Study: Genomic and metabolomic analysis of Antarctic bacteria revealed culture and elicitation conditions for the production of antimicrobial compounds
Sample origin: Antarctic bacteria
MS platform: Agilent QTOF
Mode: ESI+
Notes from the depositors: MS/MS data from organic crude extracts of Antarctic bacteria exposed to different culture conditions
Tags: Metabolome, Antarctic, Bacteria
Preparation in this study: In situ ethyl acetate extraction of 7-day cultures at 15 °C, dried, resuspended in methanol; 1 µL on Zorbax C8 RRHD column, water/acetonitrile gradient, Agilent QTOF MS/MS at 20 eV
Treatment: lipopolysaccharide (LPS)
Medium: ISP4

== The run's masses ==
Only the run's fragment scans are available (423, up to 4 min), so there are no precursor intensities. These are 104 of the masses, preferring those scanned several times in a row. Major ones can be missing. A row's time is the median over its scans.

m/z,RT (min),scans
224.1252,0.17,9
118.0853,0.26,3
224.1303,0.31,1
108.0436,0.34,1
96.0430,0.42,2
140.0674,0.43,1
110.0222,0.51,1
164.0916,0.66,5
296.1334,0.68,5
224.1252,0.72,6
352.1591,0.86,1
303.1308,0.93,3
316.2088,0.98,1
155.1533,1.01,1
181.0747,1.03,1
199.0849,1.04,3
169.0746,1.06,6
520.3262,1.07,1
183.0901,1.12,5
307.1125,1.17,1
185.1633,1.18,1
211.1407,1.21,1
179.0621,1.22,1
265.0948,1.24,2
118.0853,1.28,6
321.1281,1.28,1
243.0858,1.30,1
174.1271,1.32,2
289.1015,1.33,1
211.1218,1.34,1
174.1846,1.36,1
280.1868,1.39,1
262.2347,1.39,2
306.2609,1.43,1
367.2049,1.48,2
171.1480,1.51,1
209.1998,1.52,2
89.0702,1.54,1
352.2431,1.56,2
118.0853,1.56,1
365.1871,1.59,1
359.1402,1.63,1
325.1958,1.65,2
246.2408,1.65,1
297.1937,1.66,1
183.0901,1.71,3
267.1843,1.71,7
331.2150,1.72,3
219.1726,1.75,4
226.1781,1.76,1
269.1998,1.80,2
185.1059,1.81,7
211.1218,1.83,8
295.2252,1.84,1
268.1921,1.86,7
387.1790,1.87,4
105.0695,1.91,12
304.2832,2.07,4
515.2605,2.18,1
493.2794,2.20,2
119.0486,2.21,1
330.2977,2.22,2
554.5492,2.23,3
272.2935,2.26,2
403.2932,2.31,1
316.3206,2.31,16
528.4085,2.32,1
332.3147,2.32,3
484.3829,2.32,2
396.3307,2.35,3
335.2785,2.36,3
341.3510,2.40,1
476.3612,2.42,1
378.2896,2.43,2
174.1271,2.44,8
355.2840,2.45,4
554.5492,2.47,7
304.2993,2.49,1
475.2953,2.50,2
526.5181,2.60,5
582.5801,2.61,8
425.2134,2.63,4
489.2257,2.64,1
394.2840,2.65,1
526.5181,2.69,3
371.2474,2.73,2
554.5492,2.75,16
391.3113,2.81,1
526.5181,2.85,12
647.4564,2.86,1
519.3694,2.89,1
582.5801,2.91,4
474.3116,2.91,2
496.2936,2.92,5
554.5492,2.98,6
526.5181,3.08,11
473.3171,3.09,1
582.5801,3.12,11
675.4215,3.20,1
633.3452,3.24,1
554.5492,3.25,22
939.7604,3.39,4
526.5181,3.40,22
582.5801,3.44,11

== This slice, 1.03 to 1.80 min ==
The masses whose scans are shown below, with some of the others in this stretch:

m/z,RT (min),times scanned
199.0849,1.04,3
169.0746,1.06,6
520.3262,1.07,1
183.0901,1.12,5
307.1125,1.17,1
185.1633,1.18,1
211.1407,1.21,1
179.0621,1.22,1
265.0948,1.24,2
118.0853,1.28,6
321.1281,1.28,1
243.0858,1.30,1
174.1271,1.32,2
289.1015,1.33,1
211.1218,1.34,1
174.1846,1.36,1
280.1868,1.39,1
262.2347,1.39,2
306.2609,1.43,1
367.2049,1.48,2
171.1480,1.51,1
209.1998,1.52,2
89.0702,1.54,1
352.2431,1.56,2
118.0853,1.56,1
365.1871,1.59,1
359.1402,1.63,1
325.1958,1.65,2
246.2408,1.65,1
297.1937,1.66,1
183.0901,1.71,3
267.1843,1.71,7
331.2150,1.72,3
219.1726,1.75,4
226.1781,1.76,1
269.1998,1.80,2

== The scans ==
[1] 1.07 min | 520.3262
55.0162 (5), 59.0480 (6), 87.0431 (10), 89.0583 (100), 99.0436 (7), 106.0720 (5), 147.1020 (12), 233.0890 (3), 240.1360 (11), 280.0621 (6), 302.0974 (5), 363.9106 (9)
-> [M+NH4]+ of C22H46O12, probably undecaethylene glycol, OCCOCCOCCOCCOCCOCCOCCOCCOCCOCCOCCO. This scan alone may not settle the call.
Structure candidates for C22H46O12 [M+NH4]+, most likely first:
  77% undecaethylene glycol, OCCOCCOCCOCCOCCOCCOCCOCCOCCOCCOCCO
  23% other
Peaks:
  m/z 240.1360 C16H18NO+
  m/z 147.1020 C7H15O3+
  m/z 99.0436 C5H7O2+
  m/z 89.0583 C4H9O2+ from *CCOCCO
  m/z 87.0431 C4H7O2+
  m/z 59.0480 C3H7O+
  m/z 55.0162 C3H3O+

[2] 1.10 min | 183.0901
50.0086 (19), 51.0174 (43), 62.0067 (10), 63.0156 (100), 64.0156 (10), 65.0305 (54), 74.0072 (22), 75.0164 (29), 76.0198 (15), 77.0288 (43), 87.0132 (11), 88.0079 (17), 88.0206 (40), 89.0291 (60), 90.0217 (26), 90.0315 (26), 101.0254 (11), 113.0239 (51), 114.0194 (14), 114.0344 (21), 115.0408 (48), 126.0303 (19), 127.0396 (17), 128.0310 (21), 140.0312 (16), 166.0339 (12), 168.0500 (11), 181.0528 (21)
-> Tentative composition C12H11N2+. This scan alone may not settle the call. Much of the strong signal is not assigned to this ion.

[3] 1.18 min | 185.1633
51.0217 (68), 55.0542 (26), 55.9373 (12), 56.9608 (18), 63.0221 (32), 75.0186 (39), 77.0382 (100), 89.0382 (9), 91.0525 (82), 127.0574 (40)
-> Tentative composition C10H21N2O+. This scan alone may not settle the call.
Peaks:
  m/z 91.0525 C7H7+
  m/z 89.0382 C7H5+
  m/z 77.0382 C6H5+
  m/z 63.0221 C5H3+
  m/z 55.0542 C4H7+
  m/z 51.0217 C4H3+

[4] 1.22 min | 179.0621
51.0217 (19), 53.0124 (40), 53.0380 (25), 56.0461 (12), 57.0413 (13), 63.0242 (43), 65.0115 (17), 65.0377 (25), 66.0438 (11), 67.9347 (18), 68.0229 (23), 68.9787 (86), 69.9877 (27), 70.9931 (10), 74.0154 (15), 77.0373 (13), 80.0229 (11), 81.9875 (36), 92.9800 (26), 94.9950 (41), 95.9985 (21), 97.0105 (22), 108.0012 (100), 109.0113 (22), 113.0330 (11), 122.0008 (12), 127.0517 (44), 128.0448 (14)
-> Tentative composition C9H11N2S+.
Peaks:
  m/z 109.0113 C6H5S+ (C3H6N2 lost)
  m/z 97.0105 C5H5S+ (C4H6N2 lost)
  m/z 94.9950 C5H3S+ (C4H8N2 lost)
  m/z 77.0373 C6H5+
  m/z 68.9787 C3HS+
  m/z 65.0377 C5H5+
  m/z 63.0242 C5H3+
  m/z 53.0380 C4H5+
  m/z 53.0124 C2HN2+
  m/z 51.0217 C4H3+

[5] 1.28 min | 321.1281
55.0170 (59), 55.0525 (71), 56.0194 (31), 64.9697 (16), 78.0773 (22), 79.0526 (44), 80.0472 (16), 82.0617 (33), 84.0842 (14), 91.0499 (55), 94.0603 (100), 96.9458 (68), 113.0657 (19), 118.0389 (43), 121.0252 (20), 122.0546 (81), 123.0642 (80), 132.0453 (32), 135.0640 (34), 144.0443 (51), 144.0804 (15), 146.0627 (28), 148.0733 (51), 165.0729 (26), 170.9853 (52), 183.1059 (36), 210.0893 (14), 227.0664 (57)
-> Low-mass fragments fit 144.0804 C10H10N+, 55.0525 C4H7+, 55.0170 C3H3O+.

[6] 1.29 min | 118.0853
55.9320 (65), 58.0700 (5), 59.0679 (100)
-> Tentative composition C5H12NO2+. Much of the strong signal is not assigned to this ion.

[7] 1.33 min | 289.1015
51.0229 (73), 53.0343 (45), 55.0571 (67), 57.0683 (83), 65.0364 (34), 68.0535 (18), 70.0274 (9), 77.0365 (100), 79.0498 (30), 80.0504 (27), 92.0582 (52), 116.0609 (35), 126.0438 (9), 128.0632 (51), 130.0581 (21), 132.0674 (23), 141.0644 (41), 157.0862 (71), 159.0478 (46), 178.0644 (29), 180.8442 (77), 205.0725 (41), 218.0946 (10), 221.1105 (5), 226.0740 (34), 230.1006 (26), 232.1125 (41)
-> Low-mass fragments fit 80.0504 C5H6N+, 70.0274 C3H4NO+, 57.0683 C4H9+, 51.0229 C4H3+.

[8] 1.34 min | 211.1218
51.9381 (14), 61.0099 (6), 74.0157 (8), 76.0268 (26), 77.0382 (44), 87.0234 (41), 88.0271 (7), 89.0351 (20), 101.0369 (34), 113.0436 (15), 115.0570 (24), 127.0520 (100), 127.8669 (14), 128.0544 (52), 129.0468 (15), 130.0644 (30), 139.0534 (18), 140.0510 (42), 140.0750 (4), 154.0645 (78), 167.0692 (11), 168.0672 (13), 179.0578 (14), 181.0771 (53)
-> Composition C14H15N2+; not identified further. This scan alone may not settle the call.

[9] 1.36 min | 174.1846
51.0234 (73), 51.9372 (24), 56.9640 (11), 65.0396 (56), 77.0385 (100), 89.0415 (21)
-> Tentative composition C10H24NO+.

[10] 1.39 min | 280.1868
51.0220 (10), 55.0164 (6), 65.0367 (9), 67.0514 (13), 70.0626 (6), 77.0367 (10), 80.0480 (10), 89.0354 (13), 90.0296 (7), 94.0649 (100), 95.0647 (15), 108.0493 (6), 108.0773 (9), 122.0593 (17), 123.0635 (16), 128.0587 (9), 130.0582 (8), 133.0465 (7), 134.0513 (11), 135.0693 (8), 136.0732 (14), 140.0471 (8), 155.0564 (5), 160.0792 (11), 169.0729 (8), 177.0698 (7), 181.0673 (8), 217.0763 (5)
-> Ion C16H26NO3+, likely [M+H]+ of C16H25NO3; structure open. This scan alone may not settle the call.
Peaks:
  m/z 122.0593 C7H8NO+
  m/z 94.0649 C6H8N+
  m/z 80.0480 C5H6N+
  m/z 77.0367 C6H5+
  m/z 55.0164 C3H3O+
  m/z 51.0220 C4H3+

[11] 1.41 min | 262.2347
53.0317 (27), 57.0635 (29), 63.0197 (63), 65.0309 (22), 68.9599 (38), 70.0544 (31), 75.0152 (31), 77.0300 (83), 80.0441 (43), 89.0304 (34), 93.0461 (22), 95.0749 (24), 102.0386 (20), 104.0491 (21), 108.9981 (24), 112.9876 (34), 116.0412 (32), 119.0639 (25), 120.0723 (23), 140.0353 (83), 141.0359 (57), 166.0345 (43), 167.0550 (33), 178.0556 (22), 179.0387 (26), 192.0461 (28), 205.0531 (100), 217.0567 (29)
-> Tentative composition C14H32NO3+. This scan alone may not settle the call. Much of the strong signal is not assigned to this ion.

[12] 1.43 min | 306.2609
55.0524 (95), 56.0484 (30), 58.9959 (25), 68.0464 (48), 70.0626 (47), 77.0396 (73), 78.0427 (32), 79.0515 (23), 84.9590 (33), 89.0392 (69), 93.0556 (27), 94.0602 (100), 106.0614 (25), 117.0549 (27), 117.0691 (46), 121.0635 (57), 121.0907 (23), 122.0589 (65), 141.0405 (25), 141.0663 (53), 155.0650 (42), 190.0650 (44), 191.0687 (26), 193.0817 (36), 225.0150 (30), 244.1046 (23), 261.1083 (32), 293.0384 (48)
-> Tentative composition C16H36NO4+. This scan alone may not settle the call. Much of the strong signal is not assigned to this ion.

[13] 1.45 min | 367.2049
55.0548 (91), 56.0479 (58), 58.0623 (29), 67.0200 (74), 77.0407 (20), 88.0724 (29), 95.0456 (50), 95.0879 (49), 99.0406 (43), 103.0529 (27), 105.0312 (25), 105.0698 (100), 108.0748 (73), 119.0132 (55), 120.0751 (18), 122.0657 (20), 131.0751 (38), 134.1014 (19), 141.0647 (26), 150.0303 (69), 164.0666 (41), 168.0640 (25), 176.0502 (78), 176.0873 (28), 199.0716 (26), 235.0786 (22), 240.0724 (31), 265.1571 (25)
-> Low-mass fragments fit 105.0698 C8H9+, 56.0479 C3H6N+, 55.0548 C4H7+.

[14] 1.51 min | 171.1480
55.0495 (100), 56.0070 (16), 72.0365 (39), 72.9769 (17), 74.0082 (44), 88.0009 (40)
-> Composition C9H19N2O+; not identified further. This scan alone may not settle the call. Much of the strong signal is not assigned to this ion.

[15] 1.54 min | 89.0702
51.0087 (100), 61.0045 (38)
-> Tentative composition C3H9N2O+. This scan alone may not settle the call. Much of the strong signal is not assigned to this ion.

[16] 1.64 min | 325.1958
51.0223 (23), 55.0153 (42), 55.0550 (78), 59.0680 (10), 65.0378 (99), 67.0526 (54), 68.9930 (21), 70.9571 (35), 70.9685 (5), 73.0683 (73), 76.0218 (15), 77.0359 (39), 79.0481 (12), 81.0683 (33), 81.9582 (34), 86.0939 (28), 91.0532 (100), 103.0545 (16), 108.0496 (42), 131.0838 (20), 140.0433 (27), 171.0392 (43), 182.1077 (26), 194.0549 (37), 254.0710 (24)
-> Low-mass fragments fit 103.0545 C8H7+, 55.0550 C4H7+.

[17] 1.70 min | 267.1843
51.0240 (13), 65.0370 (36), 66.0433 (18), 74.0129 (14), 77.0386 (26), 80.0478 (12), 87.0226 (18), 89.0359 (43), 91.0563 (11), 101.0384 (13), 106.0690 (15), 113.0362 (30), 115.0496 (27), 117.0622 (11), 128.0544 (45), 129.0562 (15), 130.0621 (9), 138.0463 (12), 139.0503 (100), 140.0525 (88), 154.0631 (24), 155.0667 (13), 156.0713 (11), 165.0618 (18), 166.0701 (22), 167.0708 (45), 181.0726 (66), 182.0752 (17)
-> Probably not a sample metabolite as such: calcium adduct ion, CaC14H29NO+.

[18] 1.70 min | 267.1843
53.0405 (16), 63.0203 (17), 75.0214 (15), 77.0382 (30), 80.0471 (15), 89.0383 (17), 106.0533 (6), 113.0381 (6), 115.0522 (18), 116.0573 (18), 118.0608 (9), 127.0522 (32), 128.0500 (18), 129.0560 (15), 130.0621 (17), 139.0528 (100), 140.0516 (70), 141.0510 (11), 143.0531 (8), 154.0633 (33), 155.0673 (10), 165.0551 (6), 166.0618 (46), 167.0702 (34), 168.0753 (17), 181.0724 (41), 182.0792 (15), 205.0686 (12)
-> Probably not a sample metabolite as such: calcium adduct ion, CaC14H29NO+.

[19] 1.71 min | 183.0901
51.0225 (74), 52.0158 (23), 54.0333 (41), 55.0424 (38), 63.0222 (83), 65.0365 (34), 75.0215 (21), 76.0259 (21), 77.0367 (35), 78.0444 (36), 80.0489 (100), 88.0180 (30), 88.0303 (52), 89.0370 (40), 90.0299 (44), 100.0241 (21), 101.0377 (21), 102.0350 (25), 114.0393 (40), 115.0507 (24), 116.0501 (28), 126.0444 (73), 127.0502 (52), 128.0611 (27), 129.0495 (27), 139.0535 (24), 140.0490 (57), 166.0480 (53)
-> Ion C12H11N2+, likely [M+H]+ of C12H10N2; structure open. This scan alone may not settle the call.
Structure candidates for C12H10N2 [M+H]+, most likely first:
  7% 5,10-dihydrophenazine, c1ccc2c(c1)Nc1ccccc1N2
  5% 9H-carbazol-3-amine, Nc1ccc2[nH]c3ccccc3c2c1
  88% other
Peaks:
  m/z 140.0490 C10H6N+ (C2H5N lost)
  m/z 139.0535 C11H7+ (CH4N2 lost)
  m/z 116.0501 C8H6N+ (C4H5N lost)
  m/z 102.0350 C7H4N+ (C5H7N lost)
  m/z 101.0377 C8H5+ (C4H6N2 lost)
  m/z 89.0370 C7H5+ (C5H6N2 lost)
  m/z 80.0489 C5H6N+
  m/z 77.0367 C6H5+
  m/z 63.0222 C5H3+
  m/z 54.0333 C3H4N+
  m/z 51.0225 C4H3+

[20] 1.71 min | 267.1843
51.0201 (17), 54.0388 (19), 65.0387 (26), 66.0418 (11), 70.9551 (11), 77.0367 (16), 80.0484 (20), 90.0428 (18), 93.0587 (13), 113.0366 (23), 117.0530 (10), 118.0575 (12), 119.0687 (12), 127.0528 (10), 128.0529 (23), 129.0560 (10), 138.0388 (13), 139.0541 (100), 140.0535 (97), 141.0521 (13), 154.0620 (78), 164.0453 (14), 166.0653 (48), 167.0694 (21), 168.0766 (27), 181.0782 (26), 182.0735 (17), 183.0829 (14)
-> Probably not a sample metabolite as such: calcium adduct ion, CaC14H29NO+.

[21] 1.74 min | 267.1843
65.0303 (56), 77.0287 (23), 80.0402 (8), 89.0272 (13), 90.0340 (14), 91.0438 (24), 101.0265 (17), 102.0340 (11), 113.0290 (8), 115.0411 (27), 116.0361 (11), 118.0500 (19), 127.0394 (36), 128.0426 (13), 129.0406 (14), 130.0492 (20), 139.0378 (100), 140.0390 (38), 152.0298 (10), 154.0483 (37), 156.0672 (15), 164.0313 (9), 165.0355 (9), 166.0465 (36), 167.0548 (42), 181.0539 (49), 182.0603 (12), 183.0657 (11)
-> Tentative composition C18H23N2+. This scan alone may not settle the call. Much of the strong signal is not assigned to this ion.

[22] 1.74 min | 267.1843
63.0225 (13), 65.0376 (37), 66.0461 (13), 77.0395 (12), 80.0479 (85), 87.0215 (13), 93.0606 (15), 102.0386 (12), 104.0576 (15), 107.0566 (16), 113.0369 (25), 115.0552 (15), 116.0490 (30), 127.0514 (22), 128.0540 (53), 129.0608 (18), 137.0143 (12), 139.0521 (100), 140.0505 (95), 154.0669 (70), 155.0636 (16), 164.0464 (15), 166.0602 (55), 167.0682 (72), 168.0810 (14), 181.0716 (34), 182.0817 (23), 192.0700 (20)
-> Probably not a sample metabolite as such: calcium adduct ion, CaC14H29NO+.

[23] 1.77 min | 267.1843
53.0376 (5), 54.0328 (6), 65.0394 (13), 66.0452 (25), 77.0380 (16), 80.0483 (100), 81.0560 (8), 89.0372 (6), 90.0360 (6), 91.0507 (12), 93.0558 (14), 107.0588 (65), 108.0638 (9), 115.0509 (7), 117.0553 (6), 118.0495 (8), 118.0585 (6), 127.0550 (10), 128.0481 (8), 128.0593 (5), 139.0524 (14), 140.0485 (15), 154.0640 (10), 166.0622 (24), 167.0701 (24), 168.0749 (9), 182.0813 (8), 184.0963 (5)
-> Composition C18H23N2+; not identified further. This scan alone may not settle the call.
Peaks:
  m/z 154.0640 C11H8N+
  m/z 140.0485 C10H6N+
  m/z 139.0524 C11H7+
  m/z 128.0481 C9H6N+
  m/z 127.0550 C10H7+
  m/z 107.0588 C6H7N2+
  m/z 89.0372 C7H5+
  m/z 80.0483 C5H6N+
  m/z 77.0380 C6H5+
  m/z 65.0394 C5H5+
  m/z 54.0328 C3H4N+
  m/z 53.0376 C4H5+

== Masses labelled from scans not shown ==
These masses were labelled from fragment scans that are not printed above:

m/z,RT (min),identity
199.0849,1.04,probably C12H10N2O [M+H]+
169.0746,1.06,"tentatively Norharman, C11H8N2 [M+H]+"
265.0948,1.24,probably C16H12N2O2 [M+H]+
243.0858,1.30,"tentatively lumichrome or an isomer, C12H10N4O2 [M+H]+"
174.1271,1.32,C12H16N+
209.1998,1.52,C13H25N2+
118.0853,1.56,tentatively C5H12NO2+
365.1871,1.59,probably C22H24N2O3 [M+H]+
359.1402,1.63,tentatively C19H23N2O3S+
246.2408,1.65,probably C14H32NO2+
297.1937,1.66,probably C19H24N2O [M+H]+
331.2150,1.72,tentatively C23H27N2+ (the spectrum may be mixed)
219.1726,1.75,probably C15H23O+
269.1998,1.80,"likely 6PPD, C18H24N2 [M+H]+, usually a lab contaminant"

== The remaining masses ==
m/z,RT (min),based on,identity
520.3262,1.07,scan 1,"likely undecaethylene glycol, C22H46O12 [M+NH4]+, usually a lab contaminant"
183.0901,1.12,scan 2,tentatively C12H11N2+ (the spectrum may be mixed)
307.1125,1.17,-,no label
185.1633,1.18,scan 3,tentatively C10H21N2O+
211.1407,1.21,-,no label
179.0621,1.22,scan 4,tentatively C9H11N2S+
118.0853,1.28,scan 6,tentatively C5H12NO2+ (the spectrum may be mixed)
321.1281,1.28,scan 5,no label
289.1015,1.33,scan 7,no label
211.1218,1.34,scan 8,probably C14H15N2+
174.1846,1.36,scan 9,tentatively C10H24NO+
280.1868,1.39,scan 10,probably C16H25NO3 [M+H]+
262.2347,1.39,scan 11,tentatively C14H32NO3+ (the spectrum may be mixed)
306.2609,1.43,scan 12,tentatively C16H36NO4+ (the spectrum may be mixed)
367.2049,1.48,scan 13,no label
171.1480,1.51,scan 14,probably C9H19N2O+ (the spectrum may be mixed)
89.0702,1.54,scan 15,tentatively C3H9N2O+ (the spectrum may be mixed)
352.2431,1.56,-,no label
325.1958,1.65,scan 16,no label
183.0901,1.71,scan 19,probably C12H10N2 [M+H]+
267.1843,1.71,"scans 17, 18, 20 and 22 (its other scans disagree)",probably a calcium adduct ion
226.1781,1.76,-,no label